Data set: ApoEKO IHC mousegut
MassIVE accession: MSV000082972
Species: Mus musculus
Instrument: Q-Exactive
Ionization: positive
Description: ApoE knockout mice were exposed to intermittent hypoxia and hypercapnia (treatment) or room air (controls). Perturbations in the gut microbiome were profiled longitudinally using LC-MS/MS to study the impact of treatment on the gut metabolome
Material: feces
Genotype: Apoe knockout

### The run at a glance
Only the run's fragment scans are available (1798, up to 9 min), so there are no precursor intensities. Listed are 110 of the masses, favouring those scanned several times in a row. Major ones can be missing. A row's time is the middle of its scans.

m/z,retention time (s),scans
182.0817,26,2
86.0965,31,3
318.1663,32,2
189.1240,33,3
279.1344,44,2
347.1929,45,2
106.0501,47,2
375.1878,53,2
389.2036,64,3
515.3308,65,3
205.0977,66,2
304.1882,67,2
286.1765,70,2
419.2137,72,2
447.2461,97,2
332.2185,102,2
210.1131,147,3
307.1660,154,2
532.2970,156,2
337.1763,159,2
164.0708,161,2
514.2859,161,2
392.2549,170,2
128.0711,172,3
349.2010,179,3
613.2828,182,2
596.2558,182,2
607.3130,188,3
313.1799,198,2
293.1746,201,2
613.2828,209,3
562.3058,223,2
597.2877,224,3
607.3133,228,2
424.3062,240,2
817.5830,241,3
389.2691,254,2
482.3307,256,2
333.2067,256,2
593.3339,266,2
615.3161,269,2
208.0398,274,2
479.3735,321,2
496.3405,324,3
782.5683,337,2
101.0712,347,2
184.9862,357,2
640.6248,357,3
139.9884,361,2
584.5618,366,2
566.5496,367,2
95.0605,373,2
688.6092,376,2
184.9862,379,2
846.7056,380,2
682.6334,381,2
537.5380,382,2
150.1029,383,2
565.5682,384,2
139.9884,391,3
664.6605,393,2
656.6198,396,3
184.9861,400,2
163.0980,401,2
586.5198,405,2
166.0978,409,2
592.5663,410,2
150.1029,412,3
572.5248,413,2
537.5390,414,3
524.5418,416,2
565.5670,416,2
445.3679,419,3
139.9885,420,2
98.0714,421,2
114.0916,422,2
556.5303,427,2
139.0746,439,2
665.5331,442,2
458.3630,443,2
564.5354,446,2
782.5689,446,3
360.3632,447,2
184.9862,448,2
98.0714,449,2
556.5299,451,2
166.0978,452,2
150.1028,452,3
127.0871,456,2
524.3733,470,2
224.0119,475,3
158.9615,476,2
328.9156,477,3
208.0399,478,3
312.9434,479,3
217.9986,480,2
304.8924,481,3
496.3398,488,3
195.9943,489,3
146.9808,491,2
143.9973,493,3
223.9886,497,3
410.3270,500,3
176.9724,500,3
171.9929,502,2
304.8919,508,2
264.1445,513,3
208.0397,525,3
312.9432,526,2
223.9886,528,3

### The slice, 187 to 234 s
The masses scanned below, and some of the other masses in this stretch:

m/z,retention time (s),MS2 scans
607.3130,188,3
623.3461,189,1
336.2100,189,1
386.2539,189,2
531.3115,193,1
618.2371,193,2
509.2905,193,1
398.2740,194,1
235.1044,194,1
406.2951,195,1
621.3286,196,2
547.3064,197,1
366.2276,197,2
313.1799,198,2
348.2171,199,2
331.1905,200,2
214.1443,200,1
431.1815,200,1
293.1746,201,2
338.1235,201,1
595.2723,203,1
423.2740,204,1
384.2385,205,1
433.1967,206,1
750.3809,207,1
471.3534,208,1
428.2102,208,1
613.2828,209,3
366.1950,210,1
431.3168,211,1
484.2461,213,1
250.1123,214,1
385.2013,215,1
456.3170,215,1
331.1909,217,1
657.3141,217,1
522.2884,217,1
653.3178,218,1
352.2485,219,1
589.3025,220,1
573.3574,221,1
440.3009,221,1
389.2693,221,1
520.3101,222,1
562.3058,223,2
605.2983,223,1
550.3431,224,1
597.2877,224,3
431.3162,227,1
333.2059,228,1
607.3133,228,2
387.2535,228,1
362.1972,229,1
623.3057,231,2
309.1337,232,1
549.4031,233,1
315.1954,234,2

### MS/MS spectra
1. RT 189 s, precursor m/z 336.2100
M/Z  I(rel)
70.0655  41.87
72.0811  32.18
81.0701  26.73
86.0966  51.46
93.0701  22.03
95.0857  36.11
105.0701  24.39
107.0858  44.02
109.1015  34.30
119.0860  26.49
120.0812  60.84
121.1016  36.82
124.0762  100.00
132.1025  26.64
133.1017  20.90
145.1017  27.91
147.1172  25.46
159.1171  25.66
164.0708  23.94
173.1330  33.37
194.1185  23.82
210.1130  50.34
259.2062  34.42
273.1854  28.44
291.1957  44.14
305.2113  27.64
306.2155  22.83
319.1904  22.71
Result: Small ions: 173.1330 C13H17+, 159.1171 C12H15+, 147.1172 C11H15+, 145.1017 C11H13+, 133.1017 C10H13+, 132.1025 C6H14NO2+, 124.0762 C7H10NO+, 121.1016 C9H13+, 120.0812 C8H10N+, 119.0860 C9H11+, 109.1015 C8H13+, 107.0858 C8H11+, 105.0701 C8H9+, 95.0857 C7H11+, 93.0701 C7H9+, 86.0966 C5H12N+, 81.0701 C6H9+, 72.0811 C4H10N+, 70.0655 C4H8N+.

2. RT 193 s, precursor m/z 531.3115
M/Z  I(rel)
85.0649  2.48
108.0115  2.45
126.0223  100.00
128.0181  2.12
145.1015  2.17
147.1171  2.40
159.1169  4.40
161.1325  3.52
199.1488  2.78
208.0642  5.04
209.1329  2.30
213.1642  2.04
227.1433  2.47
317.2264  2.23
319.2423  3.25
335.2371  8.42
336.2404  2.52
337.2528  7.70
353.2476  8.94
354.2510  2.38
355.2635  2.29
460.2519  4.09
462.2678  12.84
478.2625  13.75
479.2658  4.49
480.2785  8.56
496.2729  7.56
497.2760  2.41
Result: Likely formula C26H43NO7S ([M+NH4]+, ion C26H47N2O7S+). Likely class: Steroids and steroid derivatives.
Peaks: m/z 126.0223 C2H8NO3S+ | m/z 159.1169 C12H15+ | m/z 208.0642 C7H14NO4S+ | m/z 460.2519 C26H38NO4S+ | m/z 478.2625 C26H40NO5S+ loss of 2 H2O + NH3 | m/z 496.2729 C26H42NO6S+ loss of H2O + NH3
Possible structures for C26H43NO7S [M+NH4]+ (probability): CC(CCC(=O)NCCS(=O)(=O)O)C1CCC2C3C(=O)C(O)C4CC(O)CCC4(C)C3CCC12C (in silico) (0.14) | 7-oxo-taurodeoxycholate, CC(CCC(=O)NCCS(=O)(=O)O)C1CCC2C3C(=O)CC4CC(O)CCC4(C)C3CC(O)C12C (0.14) | something else (0.72)

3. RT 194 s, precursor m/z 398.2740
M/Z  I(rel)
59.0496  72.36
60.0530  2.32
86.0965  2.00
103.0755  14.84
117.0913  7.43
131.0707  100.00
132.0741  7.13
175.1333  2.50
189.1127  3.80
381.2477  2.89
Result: Likely formula C18H36O8 ([M+NH4]+, ion C18H40NO8+).
Peaks: m/z 59.0496 C3H7O+ | m/z 103.0755 C5H11O2+ | m/z 117.0913 C6H13O2+ | m/z 131.0707 C6H11O3+
Possible structures for C18H36O8 [M+NH4]+ (probability): CC(O)COC(C)COC(C)COC(C)COC(C)COC(C)C(=O)O (in silico) (0.20) | CC(O)COC(C)COC(C)COC(C)C(=O)OC(C)COC(C)CO (0.03) | something else (0.77)

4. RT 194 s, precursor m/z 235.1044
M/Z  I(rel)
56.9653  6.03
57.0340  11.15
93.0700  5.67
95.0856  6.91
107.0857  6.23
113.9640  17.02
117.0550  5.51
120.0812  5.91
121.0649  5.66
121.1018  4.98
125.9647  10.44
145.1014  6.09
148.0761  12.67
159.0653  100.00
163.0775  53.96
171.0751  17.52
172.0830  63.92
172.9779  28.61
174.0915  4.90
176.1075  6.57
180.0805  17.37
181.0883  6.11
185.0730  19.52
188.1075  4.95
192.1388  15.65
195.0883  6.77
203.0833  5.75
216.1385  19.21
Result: Small ions: 121.0649 C8H9O+, 120.0812 C8H10N+, 117.0550 C5H9O3+, 107.0857 C8H11+, 95.0856 C7H11+, 93.0700 C7H9+, 57.0340 C3H5O+.

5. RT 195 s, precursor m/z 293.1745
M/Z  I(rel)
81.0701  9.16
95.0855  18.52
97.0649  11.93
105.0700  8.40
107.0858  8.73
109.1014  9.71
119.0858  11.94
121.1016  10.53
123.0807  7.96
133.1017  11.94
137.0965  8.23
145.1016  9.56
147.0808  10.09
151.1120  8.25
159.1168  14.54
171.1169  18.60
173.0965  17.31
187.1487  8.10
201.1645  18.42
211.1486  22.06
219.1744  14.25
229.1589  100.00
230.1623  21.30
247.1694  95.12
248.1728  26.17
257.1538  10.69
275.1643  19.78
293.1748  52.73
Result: Likely formula C17H24O4 ([M+H]+, ion C17H25O4+).
Peaks: m/z 81.0701 C6H9+ | m/z 95.0855 C7H11+ | m/z 97.0649 C6H9O+ | m/z 105.0700 C8H9+ | m/z 107.0858 C8H11+ | m/z 109.1014 C8H13+ | m/z 119.0858 C9H11+ | m/z 121.1016 C9H13+ | m/z 123.0807 C8H11O+ | m/z 133.1017 C10H13+ | m/z 137.0965 C9H13O+ | m/z 145.1016 C11H13+ | m/z 147.0808 C10H11O+ | m/z 151.1120 C10H15O+ | m/z 159.1168 C12H15+ | m/z 171.1169 C13H15+ | m/z 173.0965 C12H13O+ | m/z 187.1487 C14H19+ | m/z 201.1645 C15H21+ loss of C2H4O4 | m/z 211.1486 C16H19+ | m/z 219.1744 C15H23O+ loss of C2H2O3 | m/z 229.1589 C16H21O+ loss of CH2O2 + H2O | m/z 247.1694 C16H23O2+ loss of CH2O2 | m/z 257.1538 C17H21O2+ loss of 2 H2O | m/z 275.1643 C17H23O3+ loss of H2O | m/z 293.1748 C17H25O4+ (precursor)
Possible structures for C17H24O4 [M+H]+ (probability): Aquilarabietic acid K, CC1(C(=O)O)CCCC2(C)C3CCC(=O)CC3C(=O)CC12 (0.40) | CC1(C(=O)O)CCCC2(C)C1CCC13OC1C(=O)CCC23 (0.06) | CC1(C(=O)O)CCCC2(C)C1CCC1=CC(=O)CCC12O (0.05) | something else (0.49)

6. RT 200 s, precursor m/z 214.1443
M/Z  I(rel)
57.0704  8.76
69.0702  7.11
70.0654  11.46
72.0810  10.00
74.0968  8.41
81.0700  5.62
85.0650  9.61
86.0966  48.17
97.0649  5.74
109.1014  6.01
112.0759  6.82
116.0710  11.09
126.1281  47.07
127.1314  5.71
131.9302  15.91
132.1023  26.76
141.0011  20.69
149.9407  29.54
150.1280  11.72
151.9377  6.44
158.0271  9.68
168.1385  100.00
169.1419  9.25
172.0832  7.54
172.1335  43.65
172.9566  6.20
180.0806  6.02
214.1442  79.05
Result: Likely formula C11H19NO3 ([M+H]+, ion C11H20NO3+).
Peaks: m/z 57.0704 C4H9+ | m/z 69.0702 C5H9+ | m/z 70.0654 C4H8N+ | m/z 72.0810 C4H10N+ | m/z 74.0968 C4H12N+ | m/z 81.0700 C6H9+ | m/z 85.0650 C5H9O+ | m/z 86.0966 C5H12N+ | m/z 97.0649 C6H9O+ | m/z 109.1014 C8H13+ | m/z 112.0759 C6H10NO+ | m/z 116.0710 C5H10NO2+ loss of C6H10O | m/z 126.1281 C8H16N+ loss of C3H4O3 | m/z 132.1023 C6H14NO2+ loss of C5H6O | m/z 150.1280 C10H16N+ loss of CH2O2 + H2O | m/z 168.1385 C10H18NO+ loss of CH2O2 | m/z 172.1335 C9H18NO2+ loss of C2H2O | m/z 214.1442 C11H20NO3+ (precursor)
Possible structures for C11H19NO3 [M+H]+ (probability): 4-methyl-2-[[(Z)-4-oxopent-2-en-2-yl]amino]pentanoic acid, CC(=O)C=C(C)NC(CC(C)C)C(=O)O (0.15) | CCC(C)C(NC(C)=CC(C)=O)C(=O)O (in silico) (0.11) | 3-acetamido-5-methyloct-2-enoic acid, CCCC(C)CC(=CC(=O)O)NC(C)=O (0.05) | something else (0.69)

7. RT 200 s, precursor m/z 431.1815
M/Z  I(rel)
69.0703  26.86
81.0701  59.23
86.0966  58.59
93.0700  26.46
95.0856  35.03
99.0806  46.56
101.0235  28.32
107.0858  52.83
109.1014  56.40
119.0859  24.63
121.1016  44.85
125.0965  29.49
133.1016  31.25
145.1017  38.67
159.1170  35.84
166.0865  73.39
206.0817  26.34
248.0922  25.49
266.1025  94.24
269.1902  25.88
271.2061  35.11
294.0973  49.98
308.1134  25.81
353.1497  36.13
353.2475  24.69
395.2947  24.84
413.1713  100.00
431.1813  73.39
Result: Best formula C22H26N2O7 as [M+H]+; not identified further.
Peaks: m/z 69.0703 C5H9+ | m/z 81.0701 C6H9+ | m/z 86.0966 C5H12N+ | m/z 93.0700 C7H9+ | m/z 95.0856 C7H11+ | m/z 99.0806 C6H11O+ | m/z 101.0235 C4H5O3+ | m/z 107.0858 C8H11+ | m/z 109.1014 C8H13+ | m/z 119.0859 C9H11+ | m/z 121.1016 C9H13+ | m/z 125.0965 C8H13O+ | m/z 133.1016 C10H13+ | m/z 145.1017 C11H13+ | m/z 159.1170 C12H15+ | m/z 166.0865 C9H12NO2+ | m/z 206.0817 C11H12NO3+ | m/z 248.0922 C13H14NO4+ | m/z 266.1025 C13H16NO5+ | m/z 269.1902 C19H25O+ | m/z 271.2061 C19H27O+ | m/z 294.0973 C14H16NO6+ | m/z 308.1134 C15H18NO6+ | m/z 353.1497 C20H21N2O4+ loss of C2H6O3 | m/z 413.1713 C22H25N2O6+ loss of H2O | m/z 431.1813 C22H27N2O7+ (precursor)

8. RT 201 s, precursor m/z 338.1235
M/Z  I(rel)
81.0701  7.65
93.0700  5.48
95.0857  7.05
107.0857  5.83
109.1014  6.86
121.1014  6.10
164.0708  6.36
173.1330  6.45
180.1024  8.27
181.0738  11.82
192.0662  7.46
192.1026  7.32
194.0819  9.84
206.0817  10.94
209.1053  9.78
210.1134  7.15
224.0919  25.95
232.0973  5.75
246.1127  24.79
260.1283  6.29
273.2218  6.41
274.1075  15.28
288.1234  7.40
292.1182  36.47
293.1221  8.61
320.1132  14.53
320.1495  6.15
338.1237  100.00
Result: Composition C16H20NO7+; not identified further.
Peaks: m/z 81.0701 C6H9+ | m/z 93.0700 C7H9+ | m/z 95.0857 C7H11+ | m/z 107.0857 C8H11+ | m/z 109.1014 C8H13+ | m/z 121.1014 C9H13+ | m/z 164.0708 C9H10NO2+ | m/z 173.1330 C13H17+ | m/z 180.1024 C10H14NO2+ | m/z 181.0738 C9H11NO3+• | m/z 192.0662 C10H10NO3+ | m/z 192.1026 C11H14NO2+ | m/z 194.0819 C10H12NO3+ | m/z 206.0817 C11H12NO3+ | m/z 209.1053 C11H15NO3+• | m/z 210.1134 C11H16NO3+ | m/z 224.0919 C11H14NO4+ | m/z 232.0973 C13H14NO3+ | m/z 246.1127 C14H16NO3+ loss of C2H4O4 | m/z 260.1283 C15H18NO3+ loss of CH2O4 | m/z 274.1075 C15H16NO4+ loss of CH2O2 + H2O | m/z 292.1182 C15H18NO5+ loss of CH2O2 | m/z 320.1132 C16H18NO6+ loss of H2O | m/z 338.1237 C16H20NO7+ (precursor)

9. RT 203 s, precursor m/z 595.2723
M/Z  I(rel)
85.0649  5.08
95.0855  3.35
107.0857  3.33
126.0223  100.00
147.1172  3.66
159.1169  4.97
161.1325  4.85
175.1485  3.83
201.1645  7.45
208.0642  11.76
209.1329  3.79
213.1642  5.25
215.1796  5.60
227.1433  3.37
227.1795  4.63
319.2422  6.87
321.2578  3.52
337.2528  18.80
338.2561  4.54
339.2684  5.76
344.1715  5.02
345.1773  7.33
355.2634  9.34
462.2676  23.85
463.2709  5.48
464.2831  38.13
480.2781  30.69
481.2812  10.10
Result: Composition C26H47N2O9S2+; not identified further. This ion alone may not settle the call.
Peaks: m/z 85.0649 C5H9O+ | m/z 126.0223 C2H8NO3S+ | m/z 159.1169 C12H15+ | m/z 161.1325 C12H17+ | m/z 201.1645 C15H21+ | m/z 208.0642 C7H14NO4S+ | m/z 213.1642 C16H21+ | m/z 215.1796 C16H23+ | m/z 227.1795 C17H23+ | m/z 339.2684 C24H35O+ | m/z 355.2634 C24H35O2+

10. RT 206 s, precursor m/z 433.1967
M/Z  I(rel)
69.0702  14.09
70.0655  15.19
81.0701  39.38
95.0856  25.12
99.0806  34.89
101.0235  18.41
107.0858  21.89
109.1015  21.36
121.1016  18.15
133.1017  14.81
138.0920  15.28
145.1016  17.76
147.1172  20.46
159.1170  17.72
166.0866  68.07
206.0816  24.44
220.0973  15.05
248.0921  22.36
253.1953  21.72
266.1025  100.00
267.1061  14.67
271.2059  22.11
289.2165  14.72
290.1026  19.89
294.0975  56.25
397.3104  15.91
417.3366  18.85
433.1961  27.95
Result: Composition C22H29N2O7+; not identified further.
Peaks: m/z 69.0702 C5H9+ | m/z 70.0655 C4H8N+ | m/z 81.0701 C6H9+ | m/z 95.0856 C7H11+ | m/z 99.0806 C6H11O+ | m/z 101.0235 C4H5O3+ | m/z 107.0858 C8H11+ | m/z 109.1015 C8H13+ | m/z 121.1016 C9H13+ | m/z 133.1017 C10H13+ | m/z 138.0920 C8H12NO+ | m/z 145.1016 C11H13+ | m/z 147.1172 C11H15+ | m/z 159.1170 C12H15+ | m/z 166.0866 C9H12NO2+ | m/z 206.0816 C11H12NO3+ | m/z 220.0973 C12H14NO3+ | m/z 248.0921 C13H14NO4+ | m/z 253.1953 C19H25+ | m/z 266.1025 C13H16NO5+ | m/z 271.2059 C19H27O+ | m/z 289.2165 C19H29O2+ | m/z 290.1026 C15H16NO5+ | m/z 294.0975 C14H16NO6+ | m/z 433.1961 C22H29N2O7+ (precursor)

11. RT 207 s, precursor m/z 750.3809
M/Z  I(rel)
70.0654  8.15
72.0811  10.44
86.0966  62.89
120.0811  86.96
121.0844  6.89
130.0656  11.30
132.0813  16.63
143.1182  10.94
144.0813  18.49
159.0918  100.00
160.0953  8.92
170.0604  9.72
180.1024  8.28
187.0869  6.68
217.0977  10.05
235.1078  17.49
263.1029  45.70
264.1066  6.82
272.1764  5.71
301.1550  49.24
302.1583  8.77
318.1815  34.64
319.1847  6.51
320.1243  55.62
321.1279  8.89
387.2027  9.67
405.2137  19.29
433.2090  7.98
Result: Likely formula C38H51N7O9 ([M+H]+, ion C38H52N7O9+).
Peaks: m/z 70.0654 C4H8N+ | m/z 72.0811 C4H10N+ | m/z 86.0966 C5H12N+ | m/z 120.0811 C8H10N+ | m/z 130.0656 C9H8N+ | m/z 132.0813 C9H10N+ | m/z 143.1182 C7H15N2O+ | m/z 144.0813 C10H10N+ | m/z 159.0918 C10H11N2+ | m/z 170.0604 C11H8NO+ | m/z 180.1024 C10H14NO2+ | m/z 187.0869 C11H11N2O+ | m/z 217.0977 C12H13N2O2+ | m/z 235.1078 C12H15N2O3+ | m/z 263.1029 C13H15N2O4+ | m/z 272.1764 C16H22N3O+ | m/z 301.1550 C17H21N2O3+ | m/z 318.1815 C17H24N3O3+ | m/z 320.1243 C15H18N3O5+ | m/z 433.2090 C21H29N4O6+

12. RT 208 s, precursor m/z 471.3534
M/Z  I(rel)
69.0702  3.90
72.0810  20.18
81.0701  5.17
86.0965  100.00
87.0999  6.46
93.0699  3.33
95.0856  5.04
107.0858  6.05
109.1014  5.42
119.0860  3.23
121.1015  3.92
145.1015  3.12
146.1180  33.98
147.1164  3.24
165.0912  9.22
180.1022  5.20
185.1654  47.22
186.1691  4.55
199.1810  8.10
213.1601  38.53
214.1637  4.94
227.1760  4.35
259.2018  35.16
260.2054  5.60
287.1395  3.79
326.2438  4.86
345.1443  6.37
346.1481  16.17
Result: Likely formula C24H46N4O5 ([M+H]+, ion C24H47N4O5+). Likely class: Polypeptides.
Peaks: m/z 72.0810 C4H10N+ | m/z 81.0701 C6H9+ | m/z 86.0965 C5H12N+ | m/z 95.0856 C7H11+ | m/z 107.0858 C8H11+ | m/z 109.1014 C8H13+ | m/z 146.1180 C7H16NO2+ | m/z 165.0912 C10H13O2+ | m/z 180.1022 C10H14NO2+ | m/z 185.1654 C10H21N2O+ | m/z 199.1810 C11H23N2O+ | m/z 213.1601 C11H21N2O2+ | m/z 227.1760 C12H23N2O2+ | m/z 259.2018 C13H27N2O3+ | m/z 326.2438 C17H32N3O3+

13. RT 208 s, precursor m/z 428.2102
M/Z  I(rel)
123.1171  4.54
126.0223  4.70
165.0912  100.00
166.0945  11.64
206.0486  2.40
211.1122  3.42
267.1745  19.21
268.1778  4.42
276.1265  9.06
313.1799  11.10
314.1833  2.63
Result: Composition C21H34NO6S+; not identified further.
Peaks: m/z 123.1171 C9H15+ | m/z 126.0223 C2H8NO3S+ | m/z 165.0912 C10H13O2+ | m/z 267.1745 C19H23O+ | m/z 276.1265 C12H22NO4S+ | m/z 313.1799 C20H25O3+

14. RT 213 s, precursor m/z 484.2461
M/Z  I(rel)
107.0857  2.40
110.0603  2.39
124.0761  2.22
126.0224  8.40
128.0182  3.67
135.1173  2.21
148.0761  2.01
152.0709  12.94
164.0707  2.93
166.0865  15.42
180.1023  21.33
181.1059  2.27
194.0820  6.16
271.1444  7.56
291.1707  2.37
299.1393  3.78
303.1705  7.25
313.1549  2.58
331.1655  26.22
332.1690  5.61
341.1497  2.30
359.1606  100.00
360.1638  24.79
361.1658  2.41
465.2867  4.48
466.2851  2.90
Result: Likely formula C26H33N3O6 ([M+H]+, ion C26H34N3O6+).
Peaks: m/z 152.0709 C8H10NO2+ | m/z 166.0865 C9H12NO2+ | m/z 180.1023 C10H14NO2+ | m/z 194.0820 C10H12NO3+ | m/z 271.1444 C16H19N2O2+ | m/z 303.1705 C17H23N2O3+ | m/z 331.1655 C18H23N2O4+ | m/z 359.1606 C19H23N2O5+

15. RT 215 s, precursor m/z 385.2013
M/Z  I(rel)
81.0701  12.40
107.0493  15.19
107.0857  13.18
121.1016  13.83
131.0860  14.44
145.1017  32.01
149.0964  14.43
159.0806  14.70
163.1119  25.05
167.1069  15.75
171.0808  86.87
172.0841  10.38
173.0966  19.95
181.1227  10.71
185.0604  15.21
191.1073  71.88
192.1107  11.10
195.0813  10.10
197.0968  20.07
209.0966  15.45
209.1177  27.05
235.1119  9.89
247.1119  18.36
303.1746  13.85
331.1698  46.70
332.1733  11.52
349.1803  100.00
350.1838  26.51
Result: Best ion formula, uncertain: C23H29O5+.
Peaks: m/z 81.0701 C6H9+ | m/z 107.0493 C7H7O+ | m/z 107.0857 C8H11+ | m/z 121.1016 C9H13+ | m/z 131.0860 C10H11+ | m/z 145.1017 C11H13+ | m/z 149.0964 C10H13O+ | m/z 159.0806 C11H11O+ | m/z 163.1119 C11H15O+ | m/z 167.1069 C10H15O2+ | m/z 171.0808 C12H11O+ | m/z 173.0966 C12H13O+ | m/z 181.1227 C11H17O2+ | m/z 185.0604 C12H9O2+ | m/z 191.1073 C12H15O2+ | m/z 195.0813 C14H11O+ | m/z 197.0968 C14H13O+ | m/z 209.0966 C15H13O+ | m/z 209.1177 C12H17O3+ | m/z 235.1119 C17H15O+ | m/z 303.1746 C22H23O+ | m/z 331.1698 C23H23O2+ loss of 3 H2O | m/z 349.1803 C23H25O3+ loss of 2 H2O

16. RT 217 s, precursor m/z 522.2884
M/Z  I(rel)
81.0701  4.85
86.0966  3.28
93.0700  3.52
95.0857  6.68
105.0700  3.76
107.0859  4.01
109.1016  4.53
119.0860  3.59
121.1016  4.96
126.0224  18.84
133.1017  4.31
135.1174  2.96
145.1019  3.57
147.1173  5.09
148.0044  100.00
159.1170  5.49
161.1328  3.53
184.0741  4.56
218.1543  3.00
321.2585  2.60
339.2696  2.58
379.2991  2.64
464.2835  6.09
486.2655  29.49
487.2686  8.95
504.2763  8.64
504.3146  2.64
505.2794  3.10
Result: Best ion formula, uncertain: C26H45NNaO6S+. Likely class: Steroids and steroid derivatives.
Peaks: m/z 81.0701 C6H9+ | m/z 95.0857 C7H11+ | m/z 107.0859 C8H11+ | m/z 109.1016 C8H13+ | m/z 121.1016 C9H13+ | m/z 126.0224 C2H8NO3S+ | m/z 133.1017 C10H13+ | m/z 147.1173 C11H15+ | m/z 148.0044 C2H7NNaO3S+ | m/z 159.1170 C12H15+ | m/z 504.2763 C26H43NNaO5S+ loss of H2O

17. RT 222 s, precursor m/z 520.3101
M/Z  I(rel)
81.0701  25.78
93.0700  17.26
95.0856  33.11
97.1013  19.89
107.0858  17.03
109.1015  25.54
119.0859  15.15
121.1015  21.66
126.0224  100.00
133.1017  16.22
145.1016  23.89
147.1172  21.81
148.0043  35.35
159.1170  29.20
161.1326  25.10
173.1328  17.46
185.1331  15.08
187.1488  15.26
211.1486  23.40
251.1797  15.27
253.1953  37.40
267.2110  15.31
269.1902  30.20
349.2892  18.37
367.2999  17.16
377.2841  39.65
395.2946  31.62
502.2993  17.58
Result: Level 4: C29H46NO5S+.
Peaks: m/z 81.0701 C6H9+ | m/z 93.0700 C7H9+ | m/z 95.0856 C7H11+ | m/z 97.1013 C7H13+ | m/z 107.0858 C8H11+ | m/z 109.1015 C8H13+ | m/z 119.0859 C9H11+ | m/z 121.1015 C9H13+ | m/z 126.0224 C2H8NO3S+ | m/z 133.1017 C10H13+ | m/z 145.1016 C11H13+ | m/z 147.1172 C11H15+ | m/z 159.1170 C12H15+ | m/z 161.1326 C12H17+ | m/z 173.1328 C13H17+ | m/z 185.1331 C14H17+ | m/z 187.1488 C14H19+ | m/z 211.1486 C16H19+ | m/z 251.1797 C19H23+ | m/z 253.1953 C19H25+ | m/z 267.2110 C20H27+ | m/z 269.1902 C19H25O+ | m/z 349.2892 C26H37+ | m/z 367.2999 C26H39O+ | m/z 377.2841 C27H37O+ | m/z 395.2946 C27H39O2+ | m/z 502.2993 C29H44NO4S+ loss of H2O

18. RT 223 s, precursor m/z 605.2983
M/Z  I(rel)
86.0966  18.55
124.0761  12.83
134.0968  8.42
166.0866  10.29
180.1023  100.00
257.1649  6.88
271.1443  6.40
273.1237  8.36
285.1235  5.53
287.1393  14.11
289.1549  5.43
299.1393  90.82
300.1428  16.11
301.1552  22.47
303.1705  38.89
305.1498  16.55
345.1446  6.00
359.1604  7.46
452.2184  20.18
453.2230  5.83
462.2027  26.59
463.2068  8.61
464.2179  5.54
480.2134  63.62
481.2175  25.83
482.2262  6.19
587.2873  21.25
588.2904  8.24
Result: Likely formula C33H40N4O7 ([M+H]+, ion C33H41N4O7+). Likely class: Tetrapyrroles and derivatives.
Peaks: m/z 86.0966 C5H12N+ | m/z 124.0761 C7H10NO+ | m/z 134.0968 C9H12N+ | m/z 166.0866 C9H12NO2+ | m/z 180.1023 C10H14NO2+ | m/z 257.1649 C16H21N2O+ | m/z 271.1443 C16H19N2O2+ | m/z 273.1237 C15H17N2O3+ | m/z 285.1235 C16H17N2O3+ | m/z 287.1393 C16H19N2O3+ | m/z 289.1549 C16H21N2O3+ | m/z 299.1393 C17H19N2O3+ | m/z 301.1552 C17H21N2O3+ | m/z 303.1705 C17H23N2O3+ | m/z 305.1498 C16H21N2O4+ | m/z 345.1446 C18H21N2O5+ | m/z 359.1604 C19H23N2O5+ | m/z 452.2184 C25H30N3O5+ | m/z 462.2027 C26H28N3O5+ | m/z 464.2179 C26H30N3O5+ | m/z 480.2134 C26H30N3O6+ | m/z 587.2873 C33H39N4O6+ loss of H2O

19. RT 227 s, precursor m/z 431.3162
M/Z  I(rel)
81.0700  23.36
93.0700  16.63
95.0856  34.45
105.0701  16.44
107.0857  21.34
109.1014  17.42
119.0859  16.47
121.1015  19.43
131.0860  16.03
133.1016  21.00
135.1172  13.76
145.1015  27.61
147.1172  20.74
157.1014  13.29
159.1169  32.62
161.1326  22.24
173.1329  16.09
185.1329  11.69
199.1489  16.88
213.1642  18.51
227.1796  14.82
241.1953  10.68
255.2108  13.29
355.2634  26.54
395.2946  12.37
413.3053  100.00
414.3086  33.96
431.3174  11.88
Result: Composition C27H43O4+; not identified further.
Peaks: m/z 81.0700 C6H9+ | m/z 93.0700 C7H9+ | m/z 95.0856 C7H11+ | m/z 105.0701 C8H9+ | m/z 107.0857 C8H11+ | m/z 109.1014 C8H13+ | m/z 119.0859 C9H11+ | m/z 121.1015 C9H13+ | m/z 131.0860 C10H11+ | m/z 133.1016 C10H13+ | m/z 135.1172 C10H15+ | m/z 145.1015 C11H13+ | m/z 147.1172 C11H15+ | m/z 157.1014 C12H13+ | m/z 159.1169 C12H15+ | m/z 161.1326 C12H17+ | m/z 173.1329 C13H17+ | m/z 185.1329 C14H17+ | m/z 199.1489 C15H19+ | m/z 213.1642 C16H21+ | m/z 227.1796 C17H23+ | m/z 241.1953 C18H25+ | m/z 255.2108 C19H27+ | m/z 355.2634 C24H35O2+ loss of C3H8O2 | m/z 395.2946 C27H39O2+ loss of 2 H2O | m/z 413.3053 C27H41O3+ loss of H2O | m/z 431.3174 C27H43O4+ (precursor)

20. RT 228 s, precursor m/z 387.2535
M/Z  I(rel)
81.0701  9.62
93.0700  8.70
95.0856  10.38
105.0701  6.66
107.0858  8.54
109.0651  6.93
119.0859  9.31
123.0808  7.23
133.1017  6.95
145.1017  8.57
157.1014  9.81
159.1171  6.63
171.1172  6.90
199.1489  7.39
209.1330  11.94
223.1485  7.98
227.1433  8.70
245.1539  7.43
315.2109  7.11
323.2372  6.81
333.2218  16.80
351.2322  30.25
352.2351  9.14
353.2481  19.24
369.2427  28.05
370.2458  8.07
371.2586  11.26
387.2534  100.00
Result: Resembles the [M+H-2H2O]+ spectrum of 3alpha,6beta,7beta,12alpha-Tetrahydroxy-5beta-cholan-24-oic Acid (CC(CCC(=O)O)C1CCC2C3C(O)C(O)C4CC(O)CCC4(C)C3CC(O)C12C, m/z 389.2686); the precursor differs by -H2. 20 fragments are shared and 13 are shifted. That gives C24H35O4+. The formula is firmer than the structure.
Peaks: m/z 93.0700 C7H9+ | m/z 95.0856 C7H11+ | m/z 105.0701 C8H9+ | m/z 107.0858 C8H11+ | m/z 119.0859 C9H11+ | m/z 133.1017 C10H13+ | m/z 145.1017 C11H13+ | m/z 157.1014 C12H13+ | m/z 159.1171 C12H15+ | m/z 171.1172 C13H15+ | m/z 199.1489 C15H19+ | m/z 209.1330 C16H17+ | m/z 223.1485 C17H19+ | m/z 227.1433 C16H19O+ | m/z 245.1539 C16H21O2+ | m/z 315.2109 C24H27+ | m/z 323.2372 C23H31O+ loss of CH2O2 + H2O | m/z 333.2218 C24H29O+ loss of 3 H2O | m/z 351.2322 C24H31O2+ loss of 2 H2O | m/z 369.2427 C24H33O3+ loss of H2O | m/z 387.2534 C24H35O4+ (precursor)

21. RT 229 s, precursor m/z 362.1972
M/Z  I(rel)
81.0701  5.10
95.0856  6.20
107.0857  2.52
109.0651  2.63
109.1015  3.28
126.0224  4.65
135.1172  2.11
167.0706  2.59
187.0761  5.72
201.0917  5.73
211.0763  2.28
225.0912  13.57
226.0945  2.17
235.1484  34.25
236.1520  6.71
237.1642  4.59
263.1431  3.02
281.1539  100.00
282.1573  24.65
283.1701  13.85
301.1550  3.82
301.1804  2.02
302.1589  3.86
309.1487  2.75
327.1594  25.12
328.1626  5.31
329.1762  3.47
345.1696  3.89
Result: Likely formula C20H24O5 ([M+NH4]+, ion C20H28NO5+).
Peaks: m/z 81.0701 C6H9+ | m/z 95.0856 C7H11+ | m/z 187.0761 C12H11O2+ | m/z 201.0917 C13H13O2+ | m/z 235.1484 C18H19+ | m/z 237.1642 C18H21+ | m/z 281.1539 C19H21O2+ | m/z 283.1701 C19H23O2+ loss of CH5NO3 | m/z 327.1594 C20H23O4+ loss of H2O + NH3

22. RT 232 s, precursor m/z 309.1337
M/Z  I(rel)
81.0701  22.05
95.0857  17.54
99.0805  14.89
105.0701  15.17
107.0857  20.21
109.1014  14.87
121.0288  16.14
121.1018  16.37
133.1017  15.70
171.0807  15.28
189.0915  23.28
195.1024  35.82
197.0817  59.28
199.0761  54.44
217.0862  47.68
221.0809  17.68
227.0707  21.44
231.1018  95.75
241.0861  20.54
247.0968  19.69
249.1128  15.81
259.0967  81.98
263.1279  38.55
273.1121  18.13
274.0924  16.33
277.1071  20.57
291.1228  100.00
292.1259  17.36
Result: Likely formula C16H20O6 ([M+H]+, ion C16H21O6+).
Peaks: m/z 81.0701 C6H9+ | m/z 95.0857 C7H11+ | m/z 99.0805 C6H11O+ | m/z 105.0701 C8H9+ | m/z 107.0857 C8H11+ | m/z 109.1014 C8H13+ | m/z 121.0288 C7H5O2+ | m/z 121.1018 C9H13+ | m/z 133.1017 C10H13+ | m/z 171.0807 C12H11O+ | m/z 189.0915 C12H13O2+ | m/z 195.1024 C11H15O3+ | m/z 197.0817 C10H13O4+ | m/z 199.0761 C13H11O2+ | m/z 217.0862 C13H13O3+ loss of C3H8O3 | m/z 221.0809 C12H13O4+ loss of C4H8O2 | m/z 227.0707 C14H11O3+ | m/z 231.1018 C14H15O3+ loss of C2H6O3 | m/z 241.0861 C15H13O3+ | m/z 247.0968 C14H15O4+ loss of C2H6O2 | m/z 249.1128 C14H17O4+ loss of C2H4O2 | m/z 259.0967 C15H15O4+ | m/z 263.1279 C15H19O4+ loss of CH2O2 | m/z 273.1121 C16H17O4+ loss of 2 H2O | m/z 277.1071 C15H17O5+ loss of CH4O | m/z 291.1228 C16H19O5+ loss of H2O
Possible structures for C16H20O6 [M+H]+ (probability): COC1=C(OC)C(=O)C(CC=C(C)CCC(=O)O)=C(C)C1=O (0.10) | COC1=C(OC)C(=O)C(CCC2(C)CCC(=O)O2)=C(C)C1=O (0.07) | COCC12C(=O)C(OC)=CC(=O)C1CC=C(C)C2CC(=O)O (0.05) | something else (0.78)

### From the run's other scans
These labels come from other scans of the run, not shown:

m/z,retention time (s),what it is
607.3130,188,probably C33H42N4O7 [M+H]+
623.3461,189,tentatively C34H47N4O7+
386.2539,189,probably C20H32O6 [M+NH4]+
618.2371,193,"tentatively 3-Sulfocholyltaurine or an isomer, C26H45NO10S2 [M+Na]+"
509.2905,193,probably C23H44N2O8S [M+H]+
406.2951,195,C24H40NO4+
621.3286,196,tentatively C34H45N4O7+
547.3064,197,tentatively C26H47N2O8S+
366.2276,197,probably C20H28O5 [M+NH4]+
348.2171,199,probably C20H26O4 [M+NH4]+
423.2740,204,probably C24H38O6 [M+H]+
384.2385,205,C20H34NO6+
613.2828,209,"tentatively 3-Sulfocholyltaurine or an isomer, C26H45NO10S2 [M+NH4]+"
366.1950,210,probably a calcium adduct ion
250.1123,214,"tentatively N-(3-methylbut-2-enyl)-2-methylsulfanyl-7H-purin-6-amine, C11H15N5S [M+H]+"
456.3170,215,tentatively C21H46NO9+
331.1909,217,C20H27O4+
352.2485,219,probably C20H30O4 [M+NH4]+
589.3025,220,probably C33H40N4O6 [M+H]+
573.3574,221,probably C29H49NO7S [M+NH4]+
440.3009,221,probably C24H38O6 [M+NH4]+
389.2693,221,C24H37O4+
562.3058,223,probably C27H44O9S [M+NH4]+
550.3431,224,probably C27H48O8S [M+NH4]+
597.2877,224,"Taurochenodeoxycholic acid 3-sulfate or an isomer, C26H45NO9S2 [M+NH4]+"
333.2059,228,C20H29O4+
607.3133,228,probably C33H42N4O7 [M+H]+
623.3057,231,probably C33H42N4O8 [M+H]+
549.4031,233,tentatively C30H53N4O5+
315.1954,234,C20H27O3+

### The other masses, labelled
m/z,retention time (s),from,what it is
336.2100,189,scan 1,unassigned
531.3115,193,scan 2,probably C26H43NO7S [M+NH4]+
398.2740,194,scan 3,probably C18H36O8 [M+NH4]+
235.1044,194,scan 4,unassigned
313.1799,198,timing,probably [M+H-2H2O]+ of the molecule that gives 366.2276 (C20H28O5)
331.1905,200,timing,probably [M+H-H2O]+ of the molecule that gives 366.2276 (C20H28O5)
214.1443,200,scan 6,probably C11H19NO3 [M+H]+
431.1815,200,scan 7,probably C22H26N2O7 [M+H]+
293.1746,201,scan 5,probably C17H24O4 [M+H]+
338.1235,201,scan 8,C16H20NO7+
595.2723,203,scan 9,probably C26H47N2O9S2+
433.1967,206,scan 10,C22H29N2O7+
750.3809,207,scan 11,probably C38H51N7O9 [M+H]+
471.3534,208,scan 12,probably C24H46N4O5 [M+H]+
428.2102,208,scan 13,C21H34NO6S+
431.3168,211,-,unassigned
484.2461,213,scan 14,probably C26H33N3O6 [M+H]+
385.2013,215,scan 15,tentatively C23H29O5+
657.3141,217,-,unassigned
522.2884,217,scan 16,tentatively C26H45NNaO6S+
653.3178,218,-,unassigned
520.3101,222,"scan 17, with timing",probably [M+H-2H2O]+ of the molecule that gives 573.3574 (C29H49NO7S)
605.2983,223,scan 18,probably C33H40N4O7 [M+H]+
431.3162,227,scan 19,C27H43O4+
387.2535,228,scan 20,C24H35O4+
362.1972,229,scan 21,probably C20H24O5 [M+NH4]+
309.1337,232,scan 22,probably C16H20O6 [M+H]+

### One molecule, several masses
- At 197 s, 3 masses probably come from one molecule, C20H28O5: 366.2276 [M+NH4]+, 331.1905 [M+H-H2O]+ and 313.1799 [M+H-2H2O]+.
- At 221 s, 2 masses probably come from one molecule, C29H49NO7S: 573.3574 [M+NH4]+ and 520.3101 [M+H-2H2O]+.